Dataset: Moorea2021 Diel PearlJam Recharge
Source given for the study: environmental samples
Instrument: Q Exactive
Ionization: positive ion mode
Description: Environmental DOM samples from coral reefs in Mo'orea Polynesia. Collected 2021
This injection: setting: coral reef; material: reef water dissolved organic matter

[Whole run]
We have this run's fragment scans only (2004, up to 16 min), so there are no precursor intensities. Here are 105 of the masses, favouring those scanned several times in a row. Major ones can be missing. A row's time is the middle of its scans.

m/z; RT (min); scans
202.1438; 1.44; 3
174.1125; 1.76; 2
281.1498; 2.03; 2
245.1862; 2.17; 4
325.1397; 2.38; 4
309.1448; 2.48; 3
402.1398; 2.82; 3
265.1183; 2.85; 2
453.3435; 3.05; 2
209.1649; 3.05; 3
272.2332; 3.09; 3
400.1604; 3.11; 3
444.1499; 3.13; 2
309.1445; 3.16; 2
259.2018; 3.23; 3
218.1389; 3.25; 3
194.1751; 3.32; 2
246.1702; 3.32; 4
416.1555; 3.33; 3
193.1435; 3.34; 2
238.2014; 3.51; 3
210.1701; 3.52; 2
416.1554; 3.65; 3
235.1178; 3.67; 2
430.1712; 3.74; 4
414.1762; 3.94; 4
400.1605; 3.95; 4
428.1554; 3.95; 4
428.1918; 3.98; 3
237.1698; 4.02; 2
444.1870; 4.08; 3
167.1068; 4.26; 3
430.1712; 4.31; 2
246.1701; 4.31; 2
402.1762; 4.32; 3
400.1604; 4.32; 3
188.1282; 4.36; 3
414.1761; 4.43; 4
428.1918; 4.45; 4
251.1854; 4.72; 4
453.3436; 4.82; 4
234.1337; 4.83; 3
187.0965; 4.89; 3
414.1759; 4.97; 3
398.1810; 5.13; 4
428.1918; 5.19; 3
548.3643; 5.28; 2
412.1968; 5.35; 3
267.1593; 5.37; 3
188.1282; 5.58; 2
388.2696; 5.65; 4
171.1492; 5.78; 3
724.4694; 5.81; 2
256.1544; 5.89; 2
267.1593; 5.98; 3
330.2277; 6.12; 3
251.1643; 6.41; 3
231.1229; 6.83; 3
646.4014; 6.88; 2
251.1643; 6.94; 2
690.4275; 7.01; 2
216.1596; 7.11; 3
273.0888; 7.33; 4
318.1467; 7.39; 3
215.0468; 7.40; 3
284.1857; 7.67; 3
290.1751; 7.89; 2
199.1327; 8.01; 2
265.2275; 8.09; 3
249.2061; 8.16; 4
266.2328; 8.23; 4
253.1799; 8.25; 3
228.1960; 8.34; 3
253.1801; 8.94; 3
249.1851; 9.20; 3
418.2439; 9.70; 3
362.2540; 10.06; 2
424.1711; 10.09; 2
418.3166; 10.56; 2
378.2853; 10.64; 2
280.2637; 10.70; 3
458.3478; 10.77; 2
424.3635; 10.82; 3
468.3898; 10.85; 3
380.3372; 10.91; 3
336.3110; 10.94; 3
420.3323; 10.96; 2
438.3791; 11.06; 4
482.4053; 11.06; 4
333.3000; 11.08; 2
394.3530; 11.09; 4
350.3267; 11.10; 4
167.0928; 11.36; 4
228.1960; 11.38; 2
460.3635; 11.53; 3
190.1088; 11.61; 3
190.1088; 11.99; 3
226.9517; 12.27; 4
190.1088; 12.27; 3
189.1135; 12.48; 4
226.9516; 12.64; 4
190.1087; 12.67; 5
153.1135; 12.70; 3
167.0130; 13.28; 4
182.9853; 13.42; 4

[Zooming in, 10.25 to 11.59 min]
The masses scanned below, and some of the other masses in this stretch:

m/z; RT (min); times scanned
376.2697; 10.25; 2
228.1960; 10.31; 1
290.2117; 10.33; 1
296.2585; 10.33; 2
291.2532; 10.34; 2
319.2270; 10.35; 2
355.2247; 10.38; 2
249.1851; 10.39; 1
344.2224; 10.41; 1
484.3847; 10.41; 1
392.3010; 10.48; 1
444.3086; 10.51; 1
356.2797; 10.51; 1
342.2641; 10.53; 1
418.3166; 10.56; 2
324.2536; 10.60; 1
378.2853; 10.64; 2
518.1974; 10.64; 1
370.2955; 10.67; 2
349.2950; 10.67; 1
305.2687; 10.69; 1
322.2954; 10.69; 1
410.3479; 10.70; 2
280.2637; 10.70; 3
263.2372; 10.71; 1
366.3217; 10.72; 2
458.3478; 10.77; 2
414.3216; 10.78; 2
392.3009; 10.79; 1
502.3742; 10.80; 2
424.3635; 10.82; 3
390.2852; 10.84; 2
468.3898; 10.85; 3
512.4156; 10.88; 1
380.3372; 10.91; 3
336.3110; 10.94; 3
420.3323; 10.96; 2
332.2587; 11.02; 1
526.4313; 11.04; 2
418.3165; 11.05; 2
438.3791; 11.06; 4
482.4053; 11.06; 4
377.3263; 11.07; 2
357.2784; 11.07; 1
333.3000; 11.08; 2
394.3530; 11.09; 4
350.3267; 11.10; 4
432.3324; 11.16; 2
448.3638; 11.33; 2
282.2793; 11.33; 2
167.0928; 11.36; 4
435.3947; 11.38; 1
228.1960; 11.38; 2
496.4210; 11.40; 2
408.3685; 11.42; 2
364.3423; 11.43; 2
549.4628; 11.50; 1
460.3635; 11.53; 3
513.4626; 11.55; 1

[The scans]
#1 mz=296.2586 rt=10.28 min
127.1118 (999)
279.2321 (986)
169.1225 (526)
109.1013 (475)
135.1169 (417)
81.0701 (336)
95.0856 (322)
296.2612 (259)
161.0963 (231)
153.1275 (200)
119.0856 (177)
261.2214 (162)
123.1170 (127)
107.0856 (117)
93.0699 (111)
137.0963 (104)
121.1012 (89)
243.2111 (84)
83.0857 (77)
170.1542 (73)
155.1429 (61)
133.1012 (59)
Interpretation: Ion formula C18H34NO2+; adduct and structure open. Confidence 0.98.
Peak assignments:
296.2612: precursor
279.2321: C18H31O2+
261.2214: C18H29O+
243.2111: C18H27+
170.1542: C10H20NO+
169.1225: C10H17O2+
161.0963: C11H13O+
155.1429: C10H19O+
153.1275: C10H17O+
137.0963: C9H13O+
135.1169: C10H15+
133.1012: C10H13+
127.1118: C8H15O+
123.1170: C9H15+
121.1012: C9H13+
119.0856: C9H11+
109.1013: C8H13+
107.0856: C8H11+
95.0856: C7H11+
93.0699: C7H9+
83.0857: C6H11+
81.0701: C6H9+

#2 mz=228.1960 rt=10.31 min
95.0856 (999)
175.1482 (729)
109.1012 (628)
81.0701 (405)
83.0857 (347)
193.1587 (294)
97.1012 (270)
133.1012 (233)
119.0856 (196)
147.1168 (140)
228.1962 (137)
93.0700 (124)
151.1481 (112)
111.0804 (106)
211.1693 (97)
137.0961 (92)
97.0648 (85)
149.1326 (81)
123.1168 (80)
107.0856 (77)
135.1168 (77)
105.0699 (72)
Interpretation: Ion formula C13H26NO2+; adduct and structure open. Confidence 1.00. Likely class: Fatty Acyls.
Peak assignments:
228.1962: precursor
211.1693: C13H23O2+
193.1587: C13H21O+
175.1482: C13H19+
151.1481: C11H19+
149.1326: C11H17+
147.1168: C11H15+
135.1168: C10H15+
133.1012: C10H13+
123.1168: C9H15+
119.0856: C9H11+
111.0804: C7H11O+
109.1012: C8H13+
107.0856: C8H11+
105.0699: C8H9+
97.1012: C7H13+
97.0648: C6H9O+
95.0856: C7H11+
93.0700: C7H9+
83.0857: C6H11+
81.0701: C6H9+

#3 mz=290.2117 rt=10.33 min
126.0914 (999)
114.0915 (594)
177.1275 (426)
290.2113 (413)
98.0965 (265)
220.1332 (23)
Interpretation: Tentative composition C18H28NO2+. Confidence 0.82.
Peak assignments:
290.2113: precursor
177.1275: C12H17O+
126.0914: C7H12NO+
114.0915: C6H12NO+
98.0965: C6H12N+

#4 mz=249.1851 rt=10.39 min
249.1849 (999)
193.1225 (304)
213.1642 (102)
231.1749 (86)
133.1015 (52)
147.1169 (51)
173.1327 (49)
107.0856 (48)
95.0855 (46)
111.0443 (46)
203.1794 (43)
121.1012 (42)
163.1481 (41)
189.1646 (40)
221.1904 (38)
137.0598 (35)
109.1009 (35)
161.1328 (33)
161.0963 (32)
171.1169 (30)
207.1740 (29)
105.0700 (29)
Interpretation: C16H25O2+; most likely C16H24O2 as [M+H]+. No structure assigned. Confidence 0.81.
Peak assignments:
249.1849: precursor
231.1749: C16H23O+
221.1904: C15H25O+
213.1642: C16H21+
207.1740: C14H23O+
203.1794: C15H23+
193.1225: C12H17O2+
189.1646: C14H21+
173.1327: C13H17+
171.1169: C13H15+
163.1481: C12H19+
161.1328: C12H17+
161.0963: C11H13O+
147.1169: C11H15+
137.0598: C8H9O2+
133.1015: C10H13+
121.1012: C9H13+
111.0443: C6H7O2+
109.1009: C8H13+
107.0856: C8H11+
105.0700: C8H9+
95.0855: C7H11+

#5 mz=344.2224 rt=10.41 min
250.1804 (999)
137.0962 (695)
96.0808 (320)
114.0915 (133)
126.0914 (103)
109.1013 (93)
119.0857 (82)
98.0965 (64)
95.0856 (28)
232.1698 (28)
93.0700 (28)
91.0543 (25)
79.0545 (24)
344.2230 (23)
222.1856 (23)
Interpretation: Ion formula C21H30NO3+; adduct and structure open. Confidence 0.97.
Peak assignments:
344.2230: precursor
250.1804: C15H24NO2+
137.0962: C9H13O+
126.0914: C7H12NO+
119.0857: C9H11+
114.0915: C6H12NO+
109.1013: C8H13+
98.0965: C6H12N+
96.0808: C6H10N+

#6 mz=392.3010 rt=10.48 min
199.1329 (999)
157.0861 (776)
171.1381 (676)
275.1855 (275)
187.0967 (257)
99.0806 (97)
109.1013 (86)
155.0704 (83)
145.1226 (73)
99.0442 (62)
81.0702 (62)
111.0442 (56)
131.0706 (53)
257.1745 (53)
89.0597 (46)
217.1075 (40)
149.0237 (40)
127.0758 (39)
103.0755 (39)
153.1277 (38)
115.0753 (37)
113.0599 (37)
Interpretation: C20H42NO6+; most likely C20H38O6 as [M+NH4]+. No structure assigned. Confidence 0.85.
Peak assignments:
275.1855: C14H27O5+
199.1329: C11H19O3+
187.0967: C9H15O4+
171.1381: C10H19O2+
157.0861: C8H13O3+
155.0704: C8H11O3+
145.1226: C8H17O2+
131.0706: C6H11O3+
111.0442: C6H7O2+
109.1013: C8H13+
99.0806: C6H11O+
99.0442: C5H7O2+
89.0597: C4H9O2+
81.0702: C6H9+

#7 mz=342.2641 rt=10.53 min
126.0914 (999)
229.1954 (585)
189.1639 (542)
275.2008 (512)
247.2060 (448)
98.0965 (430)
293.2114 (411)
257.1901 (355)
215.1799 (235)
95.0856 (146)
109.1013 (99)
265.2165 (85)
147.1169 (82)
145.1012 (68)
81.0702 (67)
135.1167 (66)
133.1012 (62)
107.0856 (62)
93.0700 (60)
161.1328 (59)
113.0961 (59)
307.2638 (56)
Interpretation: Ion formula C19H36NO4+; adduct and structure open. Confidence 1.00.
Peak assignments:
293.2114: C18H29O3+
275.2008: C18H27O2+
265.2165: C17H29O2+
257.1901: C18H25O+
247.2060: C17H27O+
229.1954: C17H25+
215.1799: C16H23+
161.1328: C12H17+
147.1169: C11H15+
145.1012: C11H13+
135.1167: C10H15+
133.1012: C10H13+
113.0961: C7H13O+
109.1013: C8H13+
107.0856: C8H11+
95.0856: C7H11+
93.0700: C7H9+
81.0702: C6H9+

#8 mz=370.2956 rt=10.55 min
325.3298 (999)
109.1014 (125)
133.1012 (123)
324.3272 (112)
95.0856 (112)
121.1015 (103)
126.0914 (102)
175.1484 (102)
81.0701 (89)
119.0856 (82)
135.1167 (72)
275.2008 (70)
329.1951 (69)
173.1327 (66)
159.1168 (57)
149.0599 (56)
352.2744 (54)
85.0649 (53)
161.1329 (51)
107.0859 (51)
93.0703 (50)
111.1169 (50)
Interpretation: Ion formula C21H40NO4+; adduct and structure open. This scan alone may not settle the call.

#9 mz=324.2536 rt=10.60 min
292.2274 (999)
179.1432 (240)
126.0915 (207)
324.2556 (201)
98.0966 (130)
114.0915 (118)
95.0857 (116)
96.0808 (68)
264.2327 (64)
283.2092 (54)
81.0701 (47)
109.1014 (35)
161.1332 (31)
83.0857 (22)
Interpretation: Ion formula C19H34NO3+; adduct and structure open. Confidence 1.00.
Peak assignments:
324.2556: precursor
292.2274: C18H30NO2+
264.2327: C17H30NO+
179.1432: C12H19O+
126.0915: C7H12NO+
114.0915: C6H12NO+
98.0966: C6H12N+
96.0808: C6H10N+
95.0857: C7H11+
81.0701: C6H9+

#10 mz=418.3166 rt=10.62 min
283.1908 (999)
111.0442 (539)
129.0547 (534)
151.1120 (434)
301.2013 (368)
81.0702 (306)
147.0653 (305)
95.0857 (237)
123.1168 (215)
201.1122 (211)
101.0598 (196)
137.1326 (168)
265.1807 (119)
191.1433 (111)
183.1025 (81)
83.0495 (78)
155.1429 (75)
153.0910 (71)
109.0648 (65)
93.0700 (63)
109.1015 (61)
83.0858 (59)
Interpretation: Tentative composition C22H44NO6+. Confidence 0.54.
Peak assignments:
301.2013: C16H29O5+
201.1122: C10H17O4+
191.1433: C13H19O+
183.1025: C10H15O3+
155.1429: C10H19O+
153.0910: C9H13O2+
151.1120: C10H15O+
147.0653: C6H11O4+
137.1326: C10H17+
129.0547: C6H9O3+
123.1168: C9H15+
111.0442: C6H7O2+
109.1015: C8H13+
109.0648: C7H9O+
101.0598: C5H9O2+
95.0857: C7H11+
93.0700: C7H9+
83.0858: C6H11+
83.0495: C5H7O+
81.0702: C6H9+

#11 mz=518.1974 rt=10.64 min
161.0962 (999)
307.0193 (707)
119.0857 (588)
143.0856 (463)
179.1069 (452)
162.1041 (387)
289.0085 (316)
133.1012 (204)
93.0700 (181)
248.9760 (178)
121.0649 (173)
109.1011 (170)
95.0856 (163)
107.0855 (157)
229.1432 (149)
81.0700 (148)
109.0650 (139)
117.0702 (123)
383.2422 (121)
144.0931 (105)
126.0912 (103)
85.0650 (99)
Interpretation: Low-mass fragments fit 143.0856 C11H11+, 133.1012 C10H13+, 126.0912 C7H12NO+, 121.0649 C8H9O+, 119.0857 C9H11+, 117.0702 C9H9+, 109.1011 C8H13+, 109.0650 C7H9O+, 107.0855 C8H11+, 95.0856 C7H11+, 93.0700 C7H9+, 85.0650 C5H9O+, 81.0700 C6H9+. No confident formula. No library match.

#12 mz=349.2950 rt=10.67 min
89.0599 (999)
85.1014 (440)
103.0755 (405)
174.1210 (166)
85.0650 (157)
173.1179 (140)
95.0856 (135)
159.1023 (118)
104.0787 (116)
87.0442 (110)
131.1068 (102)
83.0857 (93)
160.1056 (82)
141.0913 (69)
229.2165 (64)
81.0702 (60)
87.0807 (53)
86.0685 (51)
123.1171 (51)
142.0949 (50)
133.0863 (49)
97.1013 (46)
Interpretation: C19H41O5+; most likely C19H40O5 as [M+H]+. No structure assigned. Confidence 0.99.
Peak assignments:
229.2165: C14H29O2+
173.1179: C9H17O3+
159.1023: C8H15O3+
141.0913: C8H13O2+
131.1068: C7H15O2+
123.1171: C9H15+
103.0755: C5H11O2+
97.1013: C7H13+
95.0856: C7H11+
87.0807: C5H11O+
87.0442: C4H7O2+
85.1014: C6H13+
85.0650: C5H9O+
83.0857: C6H11+
81.0702: C6H9+

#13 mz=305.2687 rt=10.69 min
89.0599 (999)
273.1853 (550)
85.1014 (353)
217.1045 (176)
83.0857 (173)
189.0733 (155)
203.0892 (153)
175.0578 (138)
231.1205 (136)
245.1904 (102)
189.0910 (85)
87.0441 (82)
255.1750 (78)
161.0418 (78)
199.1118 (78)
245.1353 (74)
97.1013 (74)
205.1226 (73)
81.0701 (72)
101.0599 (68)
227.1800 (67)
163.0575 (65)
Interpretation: C17H37O4+; most likely C17H36O4 as [M+H]+. No structure assigned. Confidence 0.93.
Peak assignments:
101.0599: C5H9O2+
97.1013: C7H13+
87.0441: C4H7O2+
85.1014: C6H13+
83.0857: C6H11+
81.0701: C6H9+
Candidates for C17H36O4 [M+H]+, with the chance of each:
2-[2-(2-undecoxyethoxy)ethoxy]ethanol, CCCCCCCCCCCOCCOCCOCCO (0.27)
not listed (0.73)

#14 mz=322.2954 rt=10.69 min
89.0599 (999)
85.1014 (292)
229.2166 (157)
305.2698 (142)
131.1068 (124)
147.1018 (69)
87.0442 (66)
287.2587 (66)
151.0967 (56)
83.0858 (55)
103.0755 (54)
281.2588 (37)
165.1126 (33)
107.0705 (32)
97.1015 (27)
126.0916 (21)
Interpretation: Appears at about the same time as scan 13, and together they fit one molecule, C17H36O4, as [M+H]+ there and [M+NH4]+ here. So this ion is probably C17H40NO4+.
Peak assignments:
305.2698: C17H37O4+
287.2587: C17H35O3+
229.2166: C14H29O2+
151.0967: C6H15O4+
147.1018: C7H15O3+
131.1068: C7H15O2+
103.0755: C5H11O2+
87.0442: C4H7O2+
85.1014: C6H13+
83.0858: C6H11+
Candidates for C17H36O4 [M+NH4]+, with the chance of each:
CCCCCCCCCCOCCOCCOCC(C)O (in silico) (0.16)
not listed (0.84)

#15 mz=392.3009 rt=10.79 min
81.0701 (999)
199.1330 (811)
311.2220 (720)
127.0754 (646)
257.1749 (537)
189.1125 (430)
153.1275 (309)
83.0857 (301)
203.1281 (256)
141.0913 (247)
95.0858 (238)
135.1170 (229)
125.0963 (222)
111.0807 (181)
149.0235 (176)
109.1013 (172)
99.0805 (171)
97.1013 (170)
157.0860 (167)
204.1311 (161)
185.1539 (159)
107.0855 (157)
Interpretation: C20H42NO6+; most likely C20H38O6 as [M+NH4]+. No structure assigned. Confidence 0.94. Likely class: Fatty Acyls.
Peak assignments:
311.2220: C18H31O4+
203.1281: C10H19O4+
199.1330: C11H19O3+
189.1125: C9H17O4+
185.1539: C11H21O2+
157.0860: C8H13O3+
153.1275: C10H17O+
141.0913: C8H13O2+
135.1170: C10H15+
127.0754: C7H11O2+
125.0963: C8H13O+
111.0807: C7H11O+
109.1013: C8H13+
107.0855: C8H11+
99.0805: C6H11O+
97.1013: C7H13+
95.0858: C7H11+
83.0857: C6H11+
81.0701: C6H9+

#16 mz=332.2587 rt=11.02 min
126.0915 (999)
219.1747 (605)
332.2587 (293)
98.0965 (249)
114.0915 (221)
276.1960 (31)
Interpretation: C21H34NO2+; most likely C21H33NO2 as [M+H]+. No structure assigned. Confidence 0.97.
Peak assignments:
332.2587: precursor
219.1747: C15H23O+
126.0915: C7H12NO+
114.0915: C6H12NO+
98.0965: C6H12N+
Candidates for C21H33NO2 [M+H]+, with the chance of each:
1-[(3,5-ditert-butyl-4-hydroxyphenyl)methyl]azepan-2-one, CC(C)(C)c1cc(CN2CCCCCC2=O)cc(C(C)(C)C)c1O (0.41)
not listed (0.59)

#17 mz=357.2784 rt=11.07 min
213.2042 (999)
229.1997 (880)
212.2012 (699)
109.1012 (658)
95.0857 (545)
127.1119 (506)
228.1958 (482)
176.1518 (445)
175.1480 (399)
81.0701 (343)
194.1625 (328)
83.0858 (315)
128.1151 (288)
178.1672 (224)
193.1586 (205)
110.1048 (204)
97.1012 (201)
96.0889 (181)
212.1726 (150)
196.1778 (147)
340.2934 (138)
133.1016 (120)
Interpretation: Tentative composition C24H37O2+. This scan alone may not settle the call. Much of the strong signal is not assigned to this ion.

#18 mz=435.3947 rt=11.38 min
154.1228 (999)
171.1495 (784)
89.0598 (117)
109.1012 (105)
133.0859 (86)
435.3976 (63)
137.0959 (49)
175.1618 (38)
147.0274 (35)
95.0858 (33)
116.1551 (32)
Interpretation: Ion formula C27H51N2O2+; adduct and structure open. Confidence 1.00.
Peak assignments:
435.3976: precursor
171.1495: C9H19N2O+
154.1228: C9H16NO+
137.0959: C9H13O+
109.1012: C8H13+

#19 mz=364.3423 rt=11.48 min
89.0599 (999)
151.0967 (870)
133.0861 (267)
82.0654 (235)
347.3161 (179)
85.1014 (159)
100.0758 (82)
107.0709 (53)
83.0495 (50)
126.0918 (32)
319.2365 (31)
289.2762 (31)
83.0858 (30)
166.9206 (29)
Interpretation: Ion formula C20H46NO4+; adduct and structure open. Confidence 1.00. Likely class: Organooxygen compounds.
Peak assignments:
347.3161: C20H43O4+
151.0967: C6H15O4+
107.0709: C4H11O3+
85.1014: C6H13+
83.0495: C5H7O+

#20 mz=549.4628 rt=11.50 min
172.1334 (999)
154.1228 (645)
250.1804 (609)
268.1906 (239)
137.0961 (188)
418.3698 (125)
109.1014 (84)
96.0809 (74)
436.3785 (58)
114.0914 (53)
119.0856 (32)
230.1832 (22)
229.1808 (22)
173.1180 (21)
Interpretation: The ion is best explained as C33H61N2O4+.
Peak assignments:
436.3785: C27H50NO3+
268.1906: C15H26NO3+
250.1804: C15H24NO2+
172.1334: C9H18NO2+
154.1228: C9H16NO+
137.0961: C9H13O+
114.0914: C6H12NO+
109.1014: C8H13+
96.0809: C6H10N+

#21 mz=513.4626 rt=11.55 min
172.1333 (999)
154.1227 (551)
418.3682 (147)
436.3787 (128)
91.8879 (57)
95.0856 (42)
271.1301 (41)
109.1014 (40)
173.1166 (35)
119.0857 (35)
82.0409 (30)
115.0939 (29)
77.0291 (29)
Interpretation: C30H61N2O4+; most likely C30H57NO4 as [M+NH4]+. No structure assigned. Confidence 0.83.
Peak assignments:
436.3787: C27H50NO3+
418.3682: C27H48NO2+
172.1333: C9H18NO2+
154.1227: C9H16NO+
95.0856: C7H11+

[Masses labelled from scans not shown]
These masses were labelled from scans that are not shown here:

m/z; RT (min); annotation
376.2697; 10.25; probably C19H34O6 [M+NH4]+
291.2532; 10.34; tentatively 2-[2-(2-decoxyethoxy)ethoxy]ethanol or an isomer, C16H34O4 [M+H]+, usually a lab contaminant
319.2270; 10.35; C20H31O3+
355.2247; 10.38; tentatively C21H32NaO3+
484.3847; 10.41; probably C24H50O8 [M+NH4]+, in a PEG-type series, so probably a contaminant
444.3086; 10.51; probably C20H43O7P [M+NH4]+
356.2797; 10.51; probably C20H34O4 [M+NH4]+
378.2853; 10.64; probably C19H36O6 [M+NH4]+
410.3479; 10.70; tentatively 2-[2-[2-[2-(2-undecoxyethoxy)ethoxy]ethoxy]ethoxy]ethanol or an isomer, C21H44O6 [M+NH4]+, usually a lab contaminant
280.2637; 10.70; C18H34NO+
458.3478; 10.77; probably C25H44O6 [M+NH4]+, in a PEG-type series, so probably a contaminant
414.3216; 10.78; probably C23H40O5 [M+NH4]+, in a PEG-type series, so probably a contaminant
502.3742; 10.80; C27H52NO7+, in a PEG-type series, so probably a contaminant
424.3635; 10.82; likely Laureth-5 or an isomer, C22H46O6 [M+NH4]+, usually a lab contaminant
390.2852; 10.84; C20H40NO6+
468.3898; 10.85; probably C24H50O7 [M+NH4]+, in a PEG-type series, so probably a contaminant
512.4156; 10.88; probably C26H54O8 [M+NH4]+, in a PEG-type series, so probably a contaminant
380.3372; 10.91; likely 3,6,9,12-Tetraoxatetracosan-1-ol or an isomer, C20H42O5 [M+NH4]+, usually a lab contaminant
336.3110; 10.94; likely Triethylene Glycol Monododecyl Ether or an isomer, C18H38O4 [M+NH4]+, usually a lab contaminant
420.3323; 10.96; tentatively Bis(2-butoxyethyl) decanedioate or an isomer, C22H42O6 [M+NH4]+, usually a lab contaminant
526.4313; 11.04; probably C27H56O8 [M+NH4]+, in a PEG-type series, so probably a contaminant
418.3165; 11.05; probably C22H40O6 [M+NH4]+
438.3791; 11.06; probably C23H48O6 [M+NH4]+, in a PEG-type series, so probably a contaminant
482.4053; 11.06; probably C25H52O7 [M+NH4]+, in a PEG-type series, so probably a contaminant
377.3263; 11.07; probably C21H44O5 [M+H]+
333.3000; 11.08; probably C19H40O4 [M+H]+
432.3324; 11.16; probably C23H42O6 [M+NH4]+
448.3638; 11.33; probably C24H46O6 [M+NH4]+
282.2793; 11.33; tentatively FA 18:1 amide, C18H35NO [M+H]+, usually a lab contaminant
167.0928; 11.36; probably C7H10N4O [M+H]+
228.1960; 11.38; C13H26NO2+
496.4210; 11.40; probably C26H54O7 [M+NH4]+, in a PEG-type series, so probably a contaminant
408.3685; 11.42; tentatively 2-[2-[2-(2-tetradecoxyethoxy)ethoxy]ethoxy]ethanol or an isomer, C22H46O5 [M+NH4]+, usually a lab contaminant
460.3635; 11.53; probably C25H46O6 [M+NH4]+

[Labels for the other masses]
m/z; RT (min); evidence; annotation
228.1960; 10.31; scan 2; C13H26NO2+
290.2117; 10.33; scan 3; tentatively C18H28NO2+
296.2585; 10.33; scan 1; C18H34NO2+
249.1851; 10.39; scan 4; probably C16H24O2 [M+H]+
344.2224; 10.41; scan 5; C21H30NO3+
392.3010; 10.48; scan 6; probably C20H38O6 [M+NH4]+
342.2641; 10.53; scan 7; C19H36NO4+
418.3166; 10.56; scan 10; tentatively C22H44NO6+
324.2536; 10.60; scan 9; C19H34NO3+
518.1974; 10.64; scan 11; unassigned
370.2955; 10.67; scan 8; probably C21H40NO4+, in a PEG-type series, so probably a contaminant
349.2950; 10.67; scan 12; probably C19H40O5 [M+H]+
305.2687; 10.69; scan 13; probably C17H36O4 [M+H]+
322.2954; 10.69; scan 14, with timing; probably [M+NH4]+ of the molecule that gives 305.2687 (C17H36O4)
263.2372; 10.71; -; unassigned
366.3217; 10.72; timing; probably [M+NH4]+ of the molecule that gives 349.2950 (C19H40O5)
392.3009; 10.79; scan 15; probably C20H38O6 [M+NH4]+
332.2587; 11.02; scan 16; probably C21H33NO2 [M+H]+
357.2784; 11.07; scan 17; tentatively C24H37O2+ (the spectrum may be mixed)
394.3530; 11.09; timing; probably [M+NH4]+ of the molecule that gives 377.3263 (C21H44O5)
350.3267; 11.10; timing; probably [M+NH4]+ of the molecule that gives 333.3000 (C19H40O4)
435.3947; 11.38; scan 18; C27H51N2O2+
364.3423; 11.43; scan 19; C20H46NO4+, in a PEG-type series, so probably a contaminant
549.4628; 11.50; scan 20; C33H61N2O4+
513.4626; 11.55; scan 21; probably C30H57NO4 [M+NH4]+

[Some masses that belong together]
- At 10.67 min, 2 masses probably come from one molecule, C19H40O5: 349.2950 [M+H]+ and 366.3217 [M+NH4]+.
- At 10.69 min, 2 masses probably come from one molecule, C17H36O4: 305.2687 [M+H]+ and 322.2954 [M+NH4]+.
- At 11.07 min, 2 masses probably come from one molecule, C21H44O5: 377.3263 [M+H]+ and 394.3530 [M+NH4]+.
- At 11.08 min, 2 masses probably come from one molecule, C19H40O4: 333.3000 [M+H]+ and 350.3267 [M+NH4]+.